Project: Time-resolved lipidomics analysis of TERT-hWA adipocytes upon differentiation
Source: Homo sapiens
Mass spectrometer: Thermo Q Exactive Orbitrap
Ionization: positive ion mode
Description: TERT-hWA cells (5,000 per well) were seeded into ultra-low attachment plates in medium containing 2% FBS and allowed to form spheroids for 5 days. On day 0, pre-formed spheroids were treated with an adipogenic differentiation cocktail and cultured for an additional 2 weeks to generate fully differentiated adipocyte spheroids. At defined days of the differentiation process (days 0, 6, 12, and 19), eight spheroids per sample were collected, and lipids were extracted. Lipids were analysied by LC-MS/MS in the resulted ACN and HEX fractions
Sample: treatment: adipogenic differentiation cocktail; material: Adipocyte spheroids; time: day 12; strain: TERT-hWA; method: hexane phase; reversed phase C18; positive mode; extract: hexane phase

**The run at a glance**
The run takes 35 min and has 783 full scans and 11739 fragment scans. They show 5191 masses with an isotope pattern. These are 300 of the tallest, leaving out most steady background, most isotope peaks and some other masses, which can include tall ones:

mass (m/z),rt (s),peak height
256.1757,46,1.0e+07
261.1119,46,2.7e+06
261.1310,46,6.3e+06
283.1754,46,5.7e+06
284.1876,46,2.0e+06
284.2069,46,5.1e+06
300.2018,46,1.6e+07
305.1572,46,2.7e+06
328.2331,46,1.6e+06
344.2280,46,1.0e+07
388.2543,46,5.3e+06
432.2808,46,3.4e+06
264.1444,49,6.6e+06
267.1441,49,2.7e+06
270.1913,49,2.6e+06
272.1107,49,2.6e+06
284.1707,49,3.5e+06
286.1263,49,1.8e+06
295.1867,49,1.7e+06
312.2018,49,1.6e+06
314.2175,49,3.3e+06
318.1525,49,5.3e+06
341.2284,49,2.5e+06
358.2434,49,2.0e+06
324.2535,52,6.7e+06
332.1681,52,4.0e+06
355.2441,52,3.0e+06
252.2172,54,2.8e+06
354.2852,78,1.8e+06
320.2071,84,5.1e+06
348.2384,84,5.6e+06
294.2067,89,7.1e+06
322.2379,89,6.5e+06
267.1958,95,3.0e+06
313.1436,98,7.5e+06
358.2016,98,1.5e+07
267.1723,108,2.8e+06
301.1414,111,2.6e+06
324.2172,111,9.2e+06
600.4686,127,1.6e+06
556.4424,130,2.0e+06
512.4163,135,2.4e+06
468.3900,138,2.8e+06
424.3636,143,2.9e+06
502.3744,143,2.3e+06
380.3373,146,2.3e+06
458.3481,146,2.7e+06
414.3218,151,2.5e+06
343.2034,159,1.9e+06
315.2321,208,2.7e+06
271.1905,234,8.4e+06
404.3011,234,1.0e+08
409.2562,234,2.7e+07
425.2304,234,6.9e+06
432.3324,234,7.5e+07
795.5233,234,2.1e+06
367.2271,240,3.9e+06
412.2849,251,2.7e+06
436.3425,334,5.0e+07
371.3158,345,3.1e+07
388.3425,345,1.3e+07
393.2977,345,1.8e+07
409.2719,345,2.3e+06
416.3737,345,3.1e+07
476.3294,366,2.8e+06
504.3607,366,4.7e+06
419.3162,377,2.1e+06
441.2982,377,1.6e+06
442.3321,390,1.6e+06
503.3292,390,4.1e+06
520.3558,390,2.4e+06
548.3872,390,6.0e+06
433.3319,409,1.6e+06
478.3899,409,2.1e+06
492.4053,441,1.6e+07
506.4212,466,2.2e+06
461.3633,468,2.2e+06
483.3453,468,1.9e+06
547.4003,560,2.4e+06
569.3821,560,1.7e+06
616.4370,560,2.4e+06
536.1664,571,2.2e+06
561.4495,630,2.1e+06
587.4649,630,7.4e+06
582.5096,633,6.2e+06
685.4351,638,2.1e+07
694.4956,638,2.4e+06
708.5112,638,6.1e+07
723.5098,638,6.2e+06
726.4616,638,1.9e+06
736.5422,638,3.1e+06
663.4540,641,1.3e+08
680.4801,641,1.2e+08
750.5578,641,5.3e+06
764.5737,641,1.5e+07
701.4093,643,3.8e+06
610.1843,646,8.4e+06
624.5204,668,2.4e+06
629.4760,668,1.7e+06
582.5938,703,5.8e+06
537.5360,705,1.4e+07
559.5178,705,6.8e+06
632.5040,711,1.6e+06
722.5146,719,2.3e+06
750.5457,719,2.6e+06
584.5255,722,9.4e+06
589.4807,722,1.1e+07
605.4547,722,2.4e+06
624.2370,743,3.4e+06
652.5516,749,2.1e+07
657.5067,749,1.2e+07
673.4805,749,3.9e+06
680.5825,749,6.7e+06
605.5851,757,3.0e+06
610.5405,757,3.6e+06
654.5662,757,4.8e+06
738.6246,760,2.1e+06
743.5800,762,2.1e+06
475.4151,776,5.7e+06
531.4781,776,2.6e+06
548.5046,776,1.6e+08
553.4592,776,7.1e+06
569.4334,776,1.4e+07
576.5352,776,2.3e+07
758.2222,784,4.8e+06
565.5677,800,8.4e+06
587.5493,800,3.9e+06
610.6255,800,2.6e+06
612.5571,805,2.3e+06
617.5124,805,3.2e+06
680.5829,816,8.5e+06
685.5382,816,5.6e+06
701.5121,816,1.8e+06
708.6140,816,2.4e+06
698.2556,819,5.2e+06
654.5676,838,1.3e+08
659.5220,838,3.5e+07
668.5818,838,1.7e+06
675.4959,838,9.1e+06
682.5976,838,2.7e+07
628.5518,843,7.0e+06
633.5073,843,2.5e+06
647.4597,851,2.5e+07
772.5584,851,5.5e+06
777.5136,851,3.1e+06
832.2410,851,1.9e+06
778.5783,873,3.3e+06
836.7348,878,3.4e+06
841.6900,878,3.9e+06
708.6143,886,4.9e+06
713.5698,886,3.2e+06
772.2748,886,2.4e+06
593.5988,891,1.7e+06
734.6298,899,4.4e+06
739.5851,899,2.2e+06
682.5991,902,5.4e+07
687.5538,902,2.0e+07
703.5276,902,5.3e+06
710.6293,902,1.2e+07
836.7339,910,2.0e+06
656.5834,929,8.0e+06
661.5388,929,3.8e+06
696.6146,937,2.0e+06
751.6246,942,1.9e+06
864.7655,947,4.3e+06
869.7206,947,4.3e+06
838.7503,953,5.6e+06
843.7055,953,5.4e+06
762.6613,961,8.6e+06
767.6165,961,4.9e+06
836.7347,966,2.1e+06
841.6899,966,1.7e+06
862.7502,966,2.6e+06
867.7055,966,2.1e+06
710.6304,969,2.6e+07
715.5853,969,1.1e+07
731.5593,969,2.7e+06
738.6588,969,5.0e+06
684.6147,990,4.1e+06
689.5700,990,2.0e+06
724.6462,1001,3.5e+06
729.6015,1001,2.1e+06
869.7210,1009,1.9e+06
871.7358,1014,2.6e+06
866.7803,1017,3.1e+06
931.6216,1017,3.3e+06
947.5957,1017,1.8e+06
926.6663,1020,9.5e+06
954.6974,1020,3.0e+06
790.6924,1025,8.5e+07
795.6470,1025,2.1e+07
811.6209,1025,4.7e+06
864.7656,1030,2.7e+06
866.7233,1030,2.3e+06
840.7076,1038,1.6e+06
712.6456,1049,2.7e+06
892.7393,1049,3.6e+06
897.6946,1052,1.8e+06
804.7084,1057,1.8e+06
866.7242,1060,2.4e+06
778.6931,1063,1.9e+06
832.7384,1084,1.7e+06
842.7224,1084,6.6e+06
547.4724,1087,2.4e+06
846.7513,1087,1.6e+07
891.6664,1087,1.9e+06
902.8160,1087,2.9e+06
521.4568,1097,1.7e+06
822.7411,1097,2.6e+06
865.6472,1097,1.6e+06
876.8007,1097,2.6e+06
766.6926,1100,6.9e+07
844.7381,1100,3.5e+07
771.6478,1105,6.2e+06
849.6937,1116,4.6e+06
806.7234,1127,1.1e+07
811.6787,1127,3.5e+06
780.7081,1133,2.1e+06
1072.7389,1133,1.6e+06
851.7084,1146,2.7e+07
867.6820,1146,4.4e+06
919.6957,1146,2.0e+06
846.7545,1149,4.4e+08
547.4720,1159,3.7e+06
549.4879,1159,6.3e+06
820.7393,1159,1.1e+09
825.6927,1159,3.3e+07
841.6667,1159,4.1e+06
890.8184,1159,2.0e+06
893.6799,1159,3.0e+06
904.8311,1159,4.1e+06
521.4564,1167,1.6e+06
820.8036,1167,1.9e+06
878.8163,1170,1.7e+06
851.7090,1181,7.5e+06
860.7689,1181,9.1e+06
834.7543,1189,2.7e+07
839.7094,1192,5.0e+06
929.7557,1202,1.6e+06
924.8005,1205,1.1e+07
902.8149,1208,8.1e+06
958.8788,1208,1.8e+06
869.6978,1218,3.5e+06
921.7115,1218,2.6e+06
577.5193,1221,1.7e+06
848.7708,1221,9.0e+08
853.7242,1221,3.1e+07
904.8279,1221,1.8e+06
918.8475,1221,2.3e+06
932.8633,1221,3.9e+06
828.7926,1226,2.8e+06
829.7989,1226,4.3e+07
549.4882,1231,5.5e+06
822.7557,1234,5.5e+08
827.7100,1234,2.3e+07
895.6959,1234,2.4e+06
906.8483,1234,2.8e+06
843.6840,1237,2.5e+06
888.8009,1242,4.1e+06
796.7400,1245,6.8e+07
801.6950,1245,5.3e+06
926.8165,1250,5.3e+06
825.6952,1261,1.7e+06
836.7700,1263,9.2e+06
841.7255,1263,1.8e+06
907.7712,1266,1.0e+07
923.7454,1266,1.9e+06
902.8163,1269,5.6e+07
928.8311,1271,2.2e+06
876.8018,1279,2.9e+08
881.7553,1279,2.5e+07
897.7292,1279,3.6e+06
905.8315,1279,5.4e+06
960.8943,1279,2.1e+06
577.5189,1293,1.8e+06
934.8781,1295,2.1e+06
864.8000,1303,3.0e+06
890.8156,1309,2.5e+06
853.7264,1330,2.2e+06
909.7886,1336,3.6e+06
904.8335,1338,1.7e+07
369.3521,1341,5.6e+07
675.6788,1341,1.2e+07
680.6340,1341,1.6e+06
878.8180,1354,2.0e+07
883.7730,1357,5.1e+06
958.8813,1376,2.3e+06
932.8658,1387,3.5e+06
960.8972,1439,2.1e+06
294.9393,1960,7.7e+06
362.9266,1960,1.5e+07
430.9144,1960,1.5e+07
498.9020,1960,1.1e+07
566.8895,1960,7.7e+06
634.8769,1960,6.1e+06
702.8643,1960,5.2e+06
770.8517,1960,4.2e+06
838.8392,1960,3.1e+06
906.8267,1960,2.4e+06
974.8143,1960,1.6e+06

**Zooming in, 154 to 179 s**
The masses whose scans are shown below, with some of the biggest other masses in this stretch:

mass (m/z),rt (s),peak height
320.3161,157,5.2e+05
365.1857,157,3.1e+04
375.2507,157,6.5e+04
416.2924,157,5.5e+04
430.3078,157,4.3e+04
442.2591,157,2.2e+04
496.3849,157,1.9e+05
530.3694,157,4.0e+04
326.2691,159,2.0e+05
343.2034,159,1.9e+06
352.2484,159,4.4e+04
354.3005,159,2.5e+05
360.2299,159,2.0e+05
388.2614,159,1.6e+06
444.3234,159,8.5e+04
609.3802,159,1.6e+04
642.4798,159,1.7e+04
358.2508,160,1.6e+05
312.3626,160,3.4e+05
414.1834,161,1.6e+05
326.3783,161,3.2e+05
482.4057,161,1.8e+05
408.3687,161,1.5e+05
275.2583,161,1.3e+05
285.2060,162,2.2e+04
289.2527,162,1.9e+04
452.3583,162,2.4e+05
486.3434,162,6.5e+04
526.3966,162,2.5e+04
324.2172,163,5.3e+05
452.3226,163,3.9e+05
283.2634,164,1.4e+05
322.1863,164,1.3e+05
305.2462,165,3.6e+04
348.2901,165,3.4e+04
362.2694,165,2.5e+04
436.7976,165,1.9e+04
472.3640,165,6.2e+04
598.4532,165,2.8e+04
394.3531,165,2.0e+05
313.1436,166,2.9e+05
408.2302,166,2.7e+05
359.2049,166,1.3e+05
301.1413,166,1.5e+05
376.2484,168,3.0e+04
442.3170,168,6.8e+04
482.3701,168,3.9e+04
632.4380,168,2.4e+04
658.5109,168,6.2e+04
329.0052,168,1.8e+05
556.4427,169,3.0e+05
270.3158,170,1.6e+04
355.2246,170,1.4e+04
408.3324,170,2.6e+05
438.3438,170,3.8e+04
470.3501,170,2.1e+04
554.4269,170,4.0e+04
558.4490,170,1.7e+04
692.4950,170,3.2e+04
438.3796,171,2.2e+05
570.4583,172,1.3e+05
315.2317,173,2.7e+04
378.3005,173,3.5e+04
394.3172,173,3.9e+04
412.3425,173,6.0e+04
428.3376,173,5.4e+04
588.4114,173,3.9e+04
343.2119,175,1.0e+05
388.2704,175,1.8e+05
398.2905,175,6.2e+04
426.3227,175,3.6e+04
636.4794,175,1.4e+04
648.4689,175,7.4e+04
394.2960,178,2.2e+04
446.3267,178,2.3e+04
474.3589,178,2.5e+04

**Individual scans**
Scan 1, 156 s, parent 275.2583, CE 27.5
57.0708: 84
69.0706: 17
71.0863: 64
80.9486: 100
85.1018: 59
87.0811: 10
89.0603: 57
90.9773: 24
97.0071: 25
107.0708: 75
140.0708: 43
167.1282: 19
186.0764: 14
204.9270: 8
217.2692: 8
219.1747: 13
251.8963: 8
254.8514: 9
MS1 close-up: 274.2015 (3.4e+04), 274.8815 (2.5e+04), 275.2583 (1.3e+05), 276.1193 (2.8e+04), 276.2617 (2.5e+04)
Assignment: Composition C16H35O3+; not identified further. Class: Organooxygen compounds.
Peak formulas, by exact mass: 107.0708 = C4H11O3+; 87.0811 = C5H11O+; 85.1018 = C6H13+; 71.0863 = C5H11+; 69.0706 = C5H9+; 57.0708 = C4H9+

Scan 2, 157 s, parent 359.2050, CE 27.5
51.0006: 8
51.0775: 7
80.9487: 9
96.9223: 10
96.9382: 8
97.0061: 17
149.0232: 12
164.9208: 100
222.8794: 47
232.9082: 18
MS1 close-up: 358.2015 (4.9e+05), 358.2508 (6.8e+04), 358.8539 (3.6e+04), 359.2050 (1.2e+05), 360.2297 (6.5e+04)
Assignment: Best ion formula, uncertain: C21H28NO4+. The selected precursor is its M+1 isotope peak.

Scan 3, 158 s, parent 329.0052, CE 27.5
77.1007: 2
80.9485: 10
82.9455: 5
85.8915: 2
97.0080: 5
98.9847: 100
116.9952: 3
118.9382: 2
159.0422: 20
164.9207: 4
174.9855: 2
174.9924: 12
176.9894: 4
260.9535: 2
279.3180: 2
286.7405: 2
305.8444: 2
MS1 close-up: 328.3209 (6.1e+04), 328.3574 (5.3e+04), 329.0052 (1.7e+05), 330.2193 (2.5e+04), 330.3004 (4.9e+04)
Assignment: Best ion formula, uncertain: C9H19Cl3O4P+. The selected precursor is its M+2 isotope peak.

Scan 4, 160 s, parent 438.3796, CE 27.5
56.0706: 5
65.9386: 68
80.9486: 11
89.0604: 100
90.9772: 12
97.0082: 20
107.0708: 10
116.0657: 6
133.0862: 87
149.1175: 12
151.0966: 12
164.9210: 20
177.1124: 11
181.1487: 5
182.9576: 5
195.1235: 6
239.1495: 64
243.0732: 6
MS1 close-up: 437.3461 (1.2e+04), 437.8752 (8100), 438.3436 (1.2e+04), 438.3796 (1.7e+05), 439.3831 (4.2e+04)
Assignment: Likely formula C23H48O6 ([M+NH4]+, ion C23H52NO6+). Class: Organooxygen compounds.
Peak formulas, by exact mass: 239.1495 = C10H23O6+; 195.1235 = C8H19O5+; 151.0966 = C6H15O4+; 149.1175 = C7H17O3+; 107.0708 = C4H11O3+

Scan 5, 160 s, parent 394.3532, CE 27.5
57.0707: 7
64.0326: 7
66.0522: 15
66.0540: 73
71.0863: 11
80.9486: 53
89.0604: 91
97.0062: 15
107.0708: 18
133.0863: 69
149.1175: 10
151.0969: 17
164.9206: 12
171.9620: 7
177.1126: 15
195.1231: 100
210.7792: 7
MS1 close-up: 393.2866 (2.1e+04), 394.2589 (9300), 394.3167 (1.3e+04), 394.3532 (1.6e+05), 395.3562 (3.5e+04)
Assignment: Likely formula C21H44O5 ([M+NH4]+, ion C21H48NO5+). Class: Organooxygen compounds.
Ranked candidates for C21H44O5 [M+NH4]+: 2-[2-[2-(2-tridecoxyethoxy)ethoxy]ethoxy]ethanol, CCCCCCCCCCCCCOCCOCCOCCOCCO: 23%; CCCCCCCCCCCC(C)OCCOCCOCCOCCO (in silico): 4%; none of these: 73%
Peak formulas, by exact mass: 195.1231 = C8H19O5+; 151.0969 = C6H15O4+; 149.1175 = C7H17O3+; 107.0708 = C4H11O3+; 71.0863 = C5H11+; 57.0707 = C4H9+

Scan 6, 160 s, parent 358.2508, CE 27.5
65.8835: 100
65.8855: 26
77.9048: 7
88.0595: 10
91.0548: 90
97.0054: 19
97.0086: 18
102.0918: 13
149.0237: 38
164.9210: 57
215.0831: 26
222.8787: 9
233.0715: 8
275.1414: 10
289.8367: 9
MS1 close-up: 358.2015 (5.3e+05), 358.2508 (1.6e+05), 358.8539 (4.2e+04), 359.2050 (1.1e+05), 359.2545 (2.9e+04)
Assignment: Small ions: 102.0918 C5H12NO+, 91.0548 C7H7+. Commonly read as 91.0548 (benzyl or tropylium), though other structures fit. The spectrum may be mixed.

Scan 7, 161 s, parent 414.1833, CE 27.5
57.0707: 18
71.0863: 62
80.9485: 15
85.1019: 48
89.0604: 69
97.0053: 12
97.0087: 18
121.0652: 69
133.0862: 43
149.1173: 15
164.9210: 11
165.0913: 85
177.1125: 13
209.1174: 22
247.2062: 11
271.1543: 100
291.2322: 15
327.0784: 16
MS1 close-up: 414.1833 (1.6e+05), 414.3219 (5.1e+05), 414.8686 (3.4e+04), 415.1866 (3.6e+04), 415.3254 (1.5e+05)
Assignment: Small ions: 149.1173 C7H17O3+, 89.0604 C4H9O2+, 85.1019 C6H13+, 71.0863 C5H11+, 57.0707 C4H9+. Commonly read as 89.0604 (polyethylene glycol unit), though other structures fit. The spectrum may be mixed.

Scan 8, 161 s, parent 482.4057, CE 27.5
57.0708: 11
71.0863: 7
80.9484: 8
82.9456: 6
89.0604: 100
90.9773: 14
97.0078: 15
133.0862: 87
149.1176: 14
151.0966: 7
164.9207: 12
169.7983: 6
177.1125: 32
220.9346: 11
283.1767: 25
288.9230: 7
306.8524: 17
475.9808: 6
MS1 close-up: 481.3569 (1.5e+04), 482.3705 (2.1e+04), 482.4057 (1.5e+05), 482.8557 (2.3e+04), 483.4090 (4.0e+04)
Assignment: Likely formula C25H52O7 ([M+NH4]+, ion C25H56NO7+). Class: Organooxygen compounds.
Ranked candidates for C25H52O7 [M+NH4]+: CCCCCCCCCCCCCOCCOCCOCCOCCOCCOCCO: 27%; CCCCCCCCCCCC(C)OCCOCCOCCOCCOCCOCCO (in silico): 8%; none of these: 65%
Peak formulas, by exact mass: 283.1767 = C12H27O7+; 151.0966 = C6H15O4+; 149.1176 = C7H17O3+; 71.0863 = C5H11+; 57.0708 = C4H9+

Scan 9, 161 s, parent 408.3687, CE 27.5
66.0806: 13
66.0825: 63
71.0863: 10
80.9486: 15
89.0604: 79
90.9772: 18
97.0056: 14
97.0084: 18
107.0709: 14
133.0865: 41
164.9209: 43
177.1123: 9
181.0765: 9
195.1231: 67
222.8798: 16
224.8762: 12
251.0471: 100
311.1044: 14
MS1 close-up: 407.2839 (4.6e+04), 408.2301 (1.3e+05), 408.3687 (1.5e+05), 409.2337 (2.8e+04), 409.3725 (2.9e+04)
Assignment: Best ion formula, uncertain: C22H50NO5+. This spectrum alone may not be enough to confirm it. Some main peaks are unassigned, so the spectrum may be mixed. The spectrum may be mixed.

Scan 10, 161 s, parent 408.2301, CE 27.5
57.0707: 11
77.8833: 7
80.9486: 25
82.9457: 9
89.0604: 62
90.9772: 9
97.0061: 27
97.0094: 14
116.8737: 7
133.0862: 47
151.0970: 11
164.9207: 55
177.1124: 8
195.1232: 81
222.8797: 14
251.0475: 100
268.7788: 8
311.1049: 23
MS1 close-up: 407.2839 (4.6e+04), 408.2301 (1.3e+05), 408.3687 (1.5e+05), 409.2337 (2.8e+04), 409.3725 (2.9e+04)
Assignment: Small ions: 89.0604 C4H9O2+, 57.0707 C4H9+. Commonly read as 89.0604 (polyethylene glycol unit), though other structures fit. The spectrum may be mixed.

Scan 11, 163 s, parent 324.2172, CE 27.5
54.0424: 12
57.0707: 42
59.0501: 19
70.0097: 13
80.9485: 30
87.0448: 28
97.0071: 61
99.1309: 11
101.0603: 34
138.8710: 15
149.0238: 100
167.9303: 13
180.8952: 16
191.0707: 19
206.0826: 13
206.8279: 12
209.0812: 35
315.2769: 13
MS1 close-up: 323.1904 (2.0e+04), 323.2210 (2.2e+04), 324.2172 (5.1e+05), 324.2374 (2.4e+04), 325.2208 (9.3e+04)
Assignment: Likely formula C18H26O4 ([M+NH4]+, ion C18H30NO4+). Class: Benzene and substituted derivatives.
Peak formulas, by exact mass: 209.0812 = C11H13O4+; 149.0238 = C8H5O3+; 101.0603 = C5H9O2+; 87.0448 = C4H7O2+; 59.0501 = C3H7O+; 57.0707 = C4H9+

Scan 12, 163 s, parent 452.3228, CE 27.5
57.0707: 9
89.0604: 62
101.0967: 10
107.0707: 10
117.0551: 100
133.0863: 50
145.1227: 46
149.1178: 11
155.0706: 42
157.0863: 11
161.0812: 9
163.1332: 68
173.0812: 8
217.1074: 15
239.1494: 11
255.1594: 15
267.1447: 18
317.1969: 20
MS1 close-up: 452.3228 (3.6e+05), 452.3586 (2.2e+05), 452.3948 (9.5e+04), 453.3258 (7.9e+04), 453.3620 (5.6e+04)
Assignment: Tentatively Bis[2-(2-butoxyethoxy)ethyl] hexandioate, CCCCOCCOCCOC(=O)CCCCC(=O)OCCOCCOCCCC (C22H42O8, [M+NH4]+). The spectrum may be mixed.
Ranked candidates for C22H42O8 [M+NH4]+: Bis[2-(2-butoxyethoxy)ethyl] hexandioate, CCCCOCCOCCOC(=O)CCCCC(=O)OCCOCCOCCCC: 69%; none of these: 31%
Peak formulas, by exact mass: 267.1447 = C11H23O7+; 239.1494 = C10H23O6+; 217.1074 = C10H17O5+; 173.0812 = C8H13O4+; 163.1332 = C8H19O3+; 161.0812 = C7H13O4+; 157.0863 = C8H13O3+; 155.0706 = C8H11O3+; 149.1178 = C7H17O3+; 145.1227 = C8H17O2+; 133.0863 = C6H13O3+; 117.0551 = C5H9O3+; 107.0707 = C4H11O3+; 101.0967 = C6H13O+; 89.0604 = C4H9O2+; 57.0707 = C4H9+

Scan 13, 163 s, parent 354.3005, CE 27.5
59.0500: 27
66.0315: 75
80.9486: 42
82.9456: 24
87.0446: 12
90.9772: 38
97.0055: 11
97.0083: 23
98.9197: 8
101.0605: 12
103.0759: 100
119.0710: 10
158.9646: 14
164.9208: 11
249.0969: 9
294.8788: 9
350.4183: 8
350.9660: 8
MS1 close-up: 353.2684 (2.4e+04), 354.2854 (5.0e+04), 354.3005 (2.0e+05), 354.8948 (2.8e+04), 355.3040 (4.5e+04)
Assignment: Best ion formula, uncertain: C21H40NO3+. A better scan would help confirm this.

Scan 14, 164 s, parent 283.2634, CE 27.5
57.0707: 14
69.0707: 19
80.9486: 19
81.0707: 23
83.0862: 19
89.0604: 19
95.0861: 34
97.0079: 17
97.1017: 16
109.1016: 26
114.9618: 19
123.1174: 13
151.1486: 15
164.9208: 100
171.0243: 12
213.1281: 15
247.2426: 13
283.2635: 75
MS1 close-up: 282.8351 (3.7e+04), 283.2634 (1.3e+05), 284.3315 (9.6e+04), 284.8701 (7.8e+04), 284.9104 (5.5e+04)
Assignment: Likely formula C18H34O2 ([M+H]+, ion C18H35O2+).
Peak formulas, by exact mass: 283.2635 = precursor; 247.2426 = C18H31+ loss of 2 H2O; 151.1486 = C11H19+; 123.1174 = C9H15+; 109.1016 = C8H13+; 97.1017 = C7H13+; 95.0861 = C7H11+; 83.0862 = C6H11+; 81.0707 = C6H9+; 69.0707 = C5H9+; 57.0707 = C4H9+

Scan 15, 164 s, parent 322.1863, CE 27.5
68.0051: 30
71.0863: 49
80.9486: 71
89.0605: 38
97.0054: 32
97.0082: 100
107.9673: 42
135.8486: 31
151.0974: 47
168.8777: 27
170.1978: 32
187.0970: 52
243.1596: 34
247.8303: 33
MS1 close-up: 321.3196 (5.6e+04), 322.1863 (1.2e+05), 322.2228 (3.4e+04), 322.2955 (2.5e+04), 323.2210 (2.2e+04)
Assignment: Best ion formula, uncertain: C14H28NO7+. This spectrum alone may not be enough to confirm it. Some main peaks are unassigned, so the spectrum may be mixed.

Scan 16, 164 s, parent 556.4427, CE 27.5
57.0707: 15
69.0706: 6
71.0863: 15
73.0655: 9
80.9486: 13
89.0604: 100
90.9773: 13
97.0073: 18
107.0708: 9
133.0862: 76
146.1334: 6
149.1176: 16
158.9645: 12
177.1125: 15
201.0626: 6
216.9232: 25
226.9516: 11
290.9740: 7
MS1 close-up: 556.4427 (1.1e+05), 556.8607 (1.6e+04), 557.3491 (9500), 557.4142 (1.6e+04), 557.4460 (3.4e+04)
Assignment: [M+NH4]+ of C28H58O9; a weak lead is Octaethylene glycol monododecyl ether, CCCCCCCCCCCCOCCOCCOCCOCCOCCOCCOCCOCCO or something close to it.
Peak formulas, by exact mass: 177.1125 = C8H17O4+; 149.1176 = C7H17O3+; 133.0862 = C6H13O3+; 107.0708 = C4H11O3+; 89.0604 = C4H9O2+; 73.0655 = C4H9O+; 71.0863 = C5H11+; 69.0706 = C5H9+; 57.0707 = C4H9+

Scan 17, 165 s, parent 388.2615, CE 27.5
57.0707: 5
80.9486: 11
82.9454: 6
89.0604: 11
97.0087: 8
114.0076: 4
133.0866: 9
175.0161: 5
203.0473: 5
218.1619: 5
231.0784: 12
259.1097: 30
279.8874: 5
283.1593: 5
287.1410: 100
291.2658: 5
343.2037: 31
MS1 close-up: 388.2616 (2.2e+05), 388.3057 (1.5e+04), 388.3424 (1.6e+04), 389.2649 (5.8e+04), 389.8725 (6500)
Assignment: Likely formula C20H35O4P ([M+NH4]+, ion C20H39NO4P+).
Peak formulas, by exact mass: 343.2037 = C18H32O4P+ loss of C2H7N; 287.1410 = C14H24O4P+; 259.1097 = C12H20O4P+; 231.0784 = C10H16O4P+; 203.0473 = C8H12O4P+; 175.0161 = C6H8O4P+; 57.0707 = C4H9+

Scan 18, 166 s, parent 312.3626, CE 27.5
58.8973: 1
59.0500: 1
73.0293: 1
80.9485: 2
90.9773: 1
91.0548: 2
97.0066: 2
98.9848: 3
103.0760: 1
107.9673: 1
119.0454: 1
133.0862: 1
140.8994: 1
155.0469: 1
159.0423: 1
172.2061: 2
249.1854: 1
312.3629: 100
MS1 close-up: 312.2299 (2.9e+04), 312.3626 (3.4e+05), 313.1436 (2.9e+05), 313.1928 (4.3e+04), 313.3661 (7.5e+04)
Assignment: Small ions: 172.2061 C11H26N+, 103.0760 C5H11O2+, 91.0548 C7H7+, 73.0293 C3H5O2+, 59.0500 C3H7O+. Commonly read as 91.0548 (benzyl or tropylium), though other structures fit.

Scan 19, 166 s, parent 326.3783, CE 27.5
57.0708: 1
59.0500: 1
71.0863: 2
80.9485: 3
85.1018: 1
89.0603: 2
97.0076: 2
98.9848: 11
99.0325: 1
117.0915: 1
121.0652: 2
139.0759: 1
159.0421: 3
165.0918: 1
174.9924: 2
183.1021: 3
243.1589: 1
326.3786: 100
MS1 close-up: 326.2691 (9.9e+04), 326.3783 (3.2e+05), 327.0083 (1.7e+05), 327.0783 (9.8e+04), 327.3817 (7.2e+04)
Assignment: Best ion formula, uncertain: C22H48N+. This spectrum alone may not be enough to confirm it.

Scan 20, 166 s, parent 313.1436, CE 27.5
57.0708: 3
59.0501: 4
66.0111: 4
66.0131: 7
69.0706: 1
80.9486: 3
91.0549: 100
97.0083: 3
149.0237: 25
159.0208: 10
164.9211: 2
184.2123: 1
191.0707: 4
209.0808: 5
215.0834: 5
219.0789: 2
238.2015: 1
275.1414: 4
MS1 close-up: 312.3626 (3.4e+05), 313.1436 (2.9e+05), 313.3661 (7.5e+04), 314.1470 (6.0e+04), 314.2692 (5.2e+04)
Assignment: Likely Benzyl butyl phthalate, CCCCOC(=O)c1ccccc1C(=O)OCc1ccccc1 or a close isomer (C19H20O4, [M+H]+). Class: Benzene and substituted derivatives.
Peak formulas, by exact mass: 209.0808 = C11H13O4+; 191.0707 = C11H11O3+; 149.0237 = C8H5O3+; 91.0549 = C7H7+

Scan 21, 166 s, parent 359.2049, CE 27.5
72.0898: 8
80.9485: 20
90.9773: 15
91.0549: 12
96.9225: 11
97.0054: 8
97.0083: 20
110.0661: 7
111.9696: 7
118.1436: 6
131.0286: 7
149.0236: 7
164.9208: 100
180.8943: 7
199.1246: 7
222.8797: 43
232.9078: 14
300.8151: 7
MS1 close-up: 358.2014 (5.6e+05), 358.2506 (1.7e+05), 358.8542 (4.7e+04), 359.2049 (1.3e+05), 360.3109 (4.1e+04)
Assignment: Best ion formula, uncertain: C21H28NO4+. The selected precursor is its M+1 isotope peak.

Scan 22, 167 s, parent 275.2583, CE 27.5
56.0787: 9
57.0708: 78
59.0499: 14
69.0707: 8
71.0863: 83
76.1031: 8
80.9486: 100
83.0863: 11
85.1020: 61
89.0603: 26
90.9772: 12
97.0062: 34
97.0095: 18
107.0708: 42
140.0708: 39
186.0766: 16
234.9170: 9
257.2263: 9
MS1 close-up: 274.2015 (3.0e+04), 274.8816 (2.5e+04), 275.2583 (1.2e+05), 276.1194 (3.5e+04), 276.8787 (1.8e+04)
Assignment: Composition C16H35O3+; not identified further. Class: Organooxygen compounds.
Peak formulas, by exact mass: 107.0708 = C4H11O3+; 85.1020 = C6H13+; 83.0863 = C6H11+; 71.0863 = C5H11+; 69.0707 = C5H9+; 59.0499 = C3H7O+; 57.0708 = C4H9+

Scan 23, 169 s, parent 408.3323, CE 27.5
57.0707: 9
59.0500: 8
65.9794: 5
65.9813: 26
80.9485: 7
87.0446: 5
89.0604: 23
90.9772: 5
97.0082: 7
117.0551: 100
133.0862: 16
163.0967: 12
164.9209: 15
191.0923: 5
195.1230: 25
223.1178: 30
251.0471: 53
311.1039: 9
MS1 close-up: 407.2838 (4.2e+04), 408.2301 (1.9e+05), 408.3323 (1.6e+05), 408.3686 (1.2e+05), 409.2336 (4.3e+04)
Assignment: Likely formula C21H42O6 ([M+NH4]+, ion C21H46NO6+). Class: Carboxylic acids and derivatives. The spectrum may be mixed.
Ranked candidates for C21H42O6 [M+NH4]+: methyl 2-[2-[2-(2-dodecoxyethoxy)ethoxy]ethoxy]acetate, CCCCCCCCCCCCOCCOCCOCCOCC(=O)OC: 43%; none of these: 57%
Peak formulas, by exact mass: 223.1178 = C9H19O6+; 195.1230 = C8H19O5+; 191.0923 = C8H15O5+; 163.0967 = C7H15O4+; 117.0551 = C5H9O3+; 87.0446 = C4H7O2+; 59.0500 = C3H7O+; 57.0707 = C4H9+

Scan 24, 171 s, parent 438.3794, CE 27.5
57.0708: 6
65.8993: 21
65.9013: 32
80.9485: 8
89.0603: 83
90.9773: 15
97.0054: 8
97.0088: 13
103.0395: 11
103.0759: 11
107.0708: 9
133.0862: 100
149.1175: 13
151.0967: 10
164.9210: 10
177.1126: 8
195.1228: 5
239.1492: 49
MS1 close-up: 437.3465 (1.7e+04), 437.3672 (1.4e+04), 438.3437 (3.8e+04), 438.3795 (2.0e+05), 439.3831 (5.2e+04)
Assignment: Likely formula C23H48O6 ([M+NH4]+, ion C23H52NO6+). Class: Organooxygen compounds.
Peak formulas, by exact mass: 239.1492 = C10H23O6+; 195.1228 = C8H19O5+; 151.0967 = C6H15O4+; 149.1175 = C7H17O3+; 107.0708 = C4H11O3+; 103.0759 = C5H11O2+; 103.0395 = C4H7O3+; 57.0708 = C4H9+

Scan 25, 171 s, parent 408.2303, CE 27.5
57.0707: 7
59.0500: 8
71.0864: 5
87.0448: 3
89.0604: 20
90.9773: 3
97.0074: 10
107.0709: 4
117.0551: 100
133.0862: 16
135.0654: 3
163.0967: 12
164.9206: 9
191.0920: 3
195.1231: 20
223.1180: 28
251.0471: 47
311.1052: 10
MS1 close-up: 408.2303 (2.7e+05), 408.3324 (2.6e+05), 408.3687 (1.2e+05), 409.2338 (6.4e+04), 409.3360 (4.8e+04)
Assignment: Small ions: 117.0551 C5H9O3+, 89.0604 C4H9O2+, 59.0500 C3H7O+, 57.0707 C4H9+. Commonly read as 89.0604 (polyethylene glycol unit), though other structures fit. The spectrum may be mixed.

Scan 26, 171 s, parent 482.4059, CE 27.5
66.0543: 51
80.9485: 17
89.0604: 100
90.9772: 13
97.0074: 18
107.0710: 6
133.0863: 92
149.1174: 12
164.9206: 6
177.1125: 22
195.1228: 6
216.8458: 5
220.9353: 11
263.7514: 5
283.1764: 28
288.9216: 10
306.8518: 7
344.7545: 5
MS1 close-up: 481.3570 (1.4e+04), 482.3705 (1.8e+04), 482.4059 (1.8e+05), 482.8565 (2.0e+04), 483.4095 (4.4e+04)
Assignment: Likely formula C25H52O7 ([M+NH4]+, ion C25H56NO7+). Class: Organooxygen compounds.
Ranked candidates for C25H52O7 [M+NH4]+: CCCCCCCCCCCCCOCCOCCOCCOCCOCCOCCO: 27%; CCCCCCCCCCCC(C)OCCOCCOCCOCCOCCOCCO (in silico): 8%; none of these: 65%
Peak formulas, by exact mass: 283.1764 = C12H27O7+; 195.1228 = C8H19O5+; 149.1174 = C7H17O3+; 107.0710 = C4H11O3+

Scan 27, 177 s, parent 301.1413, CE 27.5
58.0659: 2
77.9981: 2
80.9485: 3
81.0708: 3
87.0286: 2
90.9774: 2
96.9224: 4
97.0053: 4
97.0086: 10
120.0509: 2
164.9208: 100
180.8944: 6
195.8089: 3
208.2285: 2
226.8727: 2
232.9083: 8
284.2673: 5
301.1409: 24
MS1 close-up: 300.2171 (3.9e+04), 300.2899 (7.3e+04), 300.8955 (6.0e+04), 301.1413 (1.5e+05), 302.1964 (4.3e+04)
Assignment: Composition C16H22NaO4+; not identified further. Another ion of the same compound would help confirm this. Some main peaks are unassigned, so the spectrum may be mixed.

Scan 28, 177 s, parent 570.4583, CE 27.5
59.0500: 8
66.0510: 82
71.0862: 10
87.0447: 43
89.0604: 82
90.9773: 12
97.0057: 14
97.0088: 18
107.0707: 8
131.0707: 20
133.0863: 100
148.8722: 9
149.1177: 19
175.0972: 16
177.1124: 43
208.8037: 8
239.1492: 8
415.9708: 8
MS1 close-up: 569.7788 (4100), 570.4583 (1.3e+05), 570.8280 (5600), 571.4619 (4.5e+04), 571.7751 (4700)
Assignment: Likely formula C29H60O9 ([M+NH4]+, ion C29H64NO9+). Class: Organooxygen compounds. A better scan would help confirm this.
Ranked candidates for C29H60O9 [M+NH4]+: CCCCCCCCCCCCCOCCOCCOCCOCCOCCOCCOCCOCCO: 43%; CC(C)CCCCCCCCCCOCCOCCOCCOCCOCCOCCOCCOCCO: 6%; none of these: 51%
Peak formulas, by exact mass: 239.1492 = C10H23O6+; 177.1124 = C8H17O4+; 175.0972 = C8H15O4+; 149.1177 = C7H17O3+; 133.0863 = C6H13O3+; 131.0707 = C6H11O3+; 107.0707 = C4H11O3+; 89.0604 = C4H9O2+; 87.0447 = C4H7O2+; 71.0862 = C5H11+; 59.0500 = C3H7O+

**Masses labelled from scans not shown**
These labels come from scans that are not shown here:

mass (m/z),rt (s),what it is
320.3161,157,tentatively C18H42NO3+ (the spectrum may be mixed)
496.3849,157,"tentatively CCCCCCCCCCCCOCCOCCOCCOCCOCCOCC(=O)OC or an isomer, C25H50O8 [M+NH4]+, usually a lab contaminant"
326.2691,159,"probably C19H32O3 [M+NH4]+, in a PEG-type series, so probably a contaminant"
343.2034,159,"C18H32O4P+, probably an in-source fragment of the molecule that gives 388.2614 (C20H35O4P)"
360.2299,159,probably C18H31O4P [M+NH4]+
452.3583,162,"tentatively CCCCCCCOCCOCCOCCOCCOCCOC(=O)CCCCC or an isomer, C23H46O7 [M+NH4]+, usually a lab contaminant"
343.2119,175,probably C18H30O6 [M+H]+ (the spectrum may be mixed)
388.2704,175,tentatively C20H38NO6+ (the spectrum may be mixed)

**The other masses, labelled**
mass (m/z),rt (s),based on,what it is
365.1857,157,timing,probably [M+Na]+ of the molecule that gives 360.2299 (C18H31O4P)
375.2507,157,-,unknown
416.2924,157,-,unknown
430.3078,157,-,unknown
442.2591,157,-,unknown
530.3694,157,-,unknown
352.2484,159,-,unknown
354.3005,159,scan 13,tentatively C21H40NO3+
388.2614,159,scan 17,probably C20H35O4P [M+NH4]+
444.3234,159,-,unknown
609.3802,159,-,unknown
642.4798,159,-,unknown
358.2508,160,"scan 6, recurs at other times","unknown (perhaps background, or a peak's tail)"
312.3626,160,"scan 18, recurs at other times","unknown (perhaps background, or a peak's tail)"
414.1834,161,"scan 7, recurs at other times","unknown (perhaps background, or a peak's tail)"
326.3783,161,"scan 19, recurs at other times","tentatively C22H48N+ (perhaps background, or a peak's tail)"
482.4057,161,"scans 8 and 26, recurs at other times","probably C25H52O7 [M+NH4]+ (perhaps background, or a peak's tail)"
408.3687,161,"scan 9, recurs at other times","tentatively C22H50NO5+ (the spectrum may be mixed) (perhaps background, or a peak's tail)"
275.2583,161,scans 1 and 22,C16H35O3+
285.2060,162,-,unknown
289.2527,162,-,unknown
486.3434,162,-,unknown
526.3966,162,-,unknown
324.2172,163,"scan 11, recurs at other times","probably C18H26O4 [M+NH4]+ (perhaps background, or a peak's tail)"
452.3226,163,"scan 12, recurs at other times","tentatively Bis[2-(2-butoxyethoxy)ethyl] hexandioate, C22H42O8 [M+NH4]+ (the spectrum may be mixed), usually a lab contaminant (perhaps background, or a peak's tail)"
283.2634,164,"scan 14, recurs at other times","probably C18H34O2 [M+H]+ (perhaps background, or a peak's tail)"
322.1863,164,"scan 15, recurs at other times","tentatively C14H28NO7+ (the spectrum may be mixed) (perhaps background, or a peak's tail)"
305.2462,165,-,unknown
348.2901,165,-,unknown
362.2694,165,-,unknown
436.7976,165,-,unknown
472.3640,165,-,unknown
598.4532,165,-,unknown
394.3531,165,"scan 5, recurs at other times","probably C21H44O5 [M+NH4]+ (perhaps background, or a peak's tail)"
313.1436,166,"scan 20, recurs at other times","likely Benzyl butyl phthalate or an isomer, C19H20O4 [M+H]+, usually a lab contaminant (perhaps background, or a peak's tail)"
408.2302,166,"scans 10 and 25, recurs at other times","unknown (perhaps background, or a peak's tail)"
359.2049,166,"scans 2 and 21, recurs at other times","perhaps an isotope peak of C21H28NO4+ (perhaps background, or a peak's tail)"
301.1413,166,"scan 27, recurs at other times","probably C16H22NaO4+ (the spectrum may be mixed) (perhaps background, or a peak's tail)"
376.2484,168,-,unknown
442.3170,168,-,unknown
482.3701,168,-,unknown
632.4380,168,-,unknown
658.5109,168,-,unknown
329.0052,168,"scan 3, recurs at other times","perhaps an isotope peak of C9H19Cl3O4P+ (perhaps background, or a peak's tail)"
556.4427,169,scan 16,"tentatively Octaethylene glycol monododecyl ether or an isomer, C28H58O9 [M+NH4]+, usually a lab contaminant"
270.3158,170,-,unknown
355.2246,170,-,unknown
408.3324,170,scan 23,probably C21H42O6 [M+NH4]+ (the spectrum may be mixed)
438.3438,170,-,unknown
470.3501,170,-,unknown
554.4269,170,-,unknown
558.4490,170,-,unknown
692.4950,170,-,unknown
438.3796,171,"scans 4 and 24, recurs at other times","probably C23H48O6 [M+NH4]+ (perhaps background, or a peak's tail)"
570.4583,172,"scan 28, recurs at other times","probably C29H60O9 [M+NH4]+ (perhaps background, or a peak's tail)"
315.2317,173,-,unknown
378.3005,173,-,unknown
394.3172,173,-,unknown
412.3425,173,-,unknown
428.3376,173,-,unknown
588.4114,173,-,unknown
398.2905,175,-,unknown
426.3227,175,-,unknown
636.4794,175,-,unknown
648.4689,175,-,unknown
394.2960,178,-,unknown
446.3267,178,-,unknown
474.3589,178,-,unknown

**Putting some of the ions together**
- At 159 s, 2 masses probably come from one molecule, C20H35O4P: 388.2614 [M+NH4]+ and 343.2034 fragment.
- At 159 s, 2 masses probably come from one molecule, C18H31O4P: 360.2299 [M+NH4]+ and 365.1857 [M+Na]+.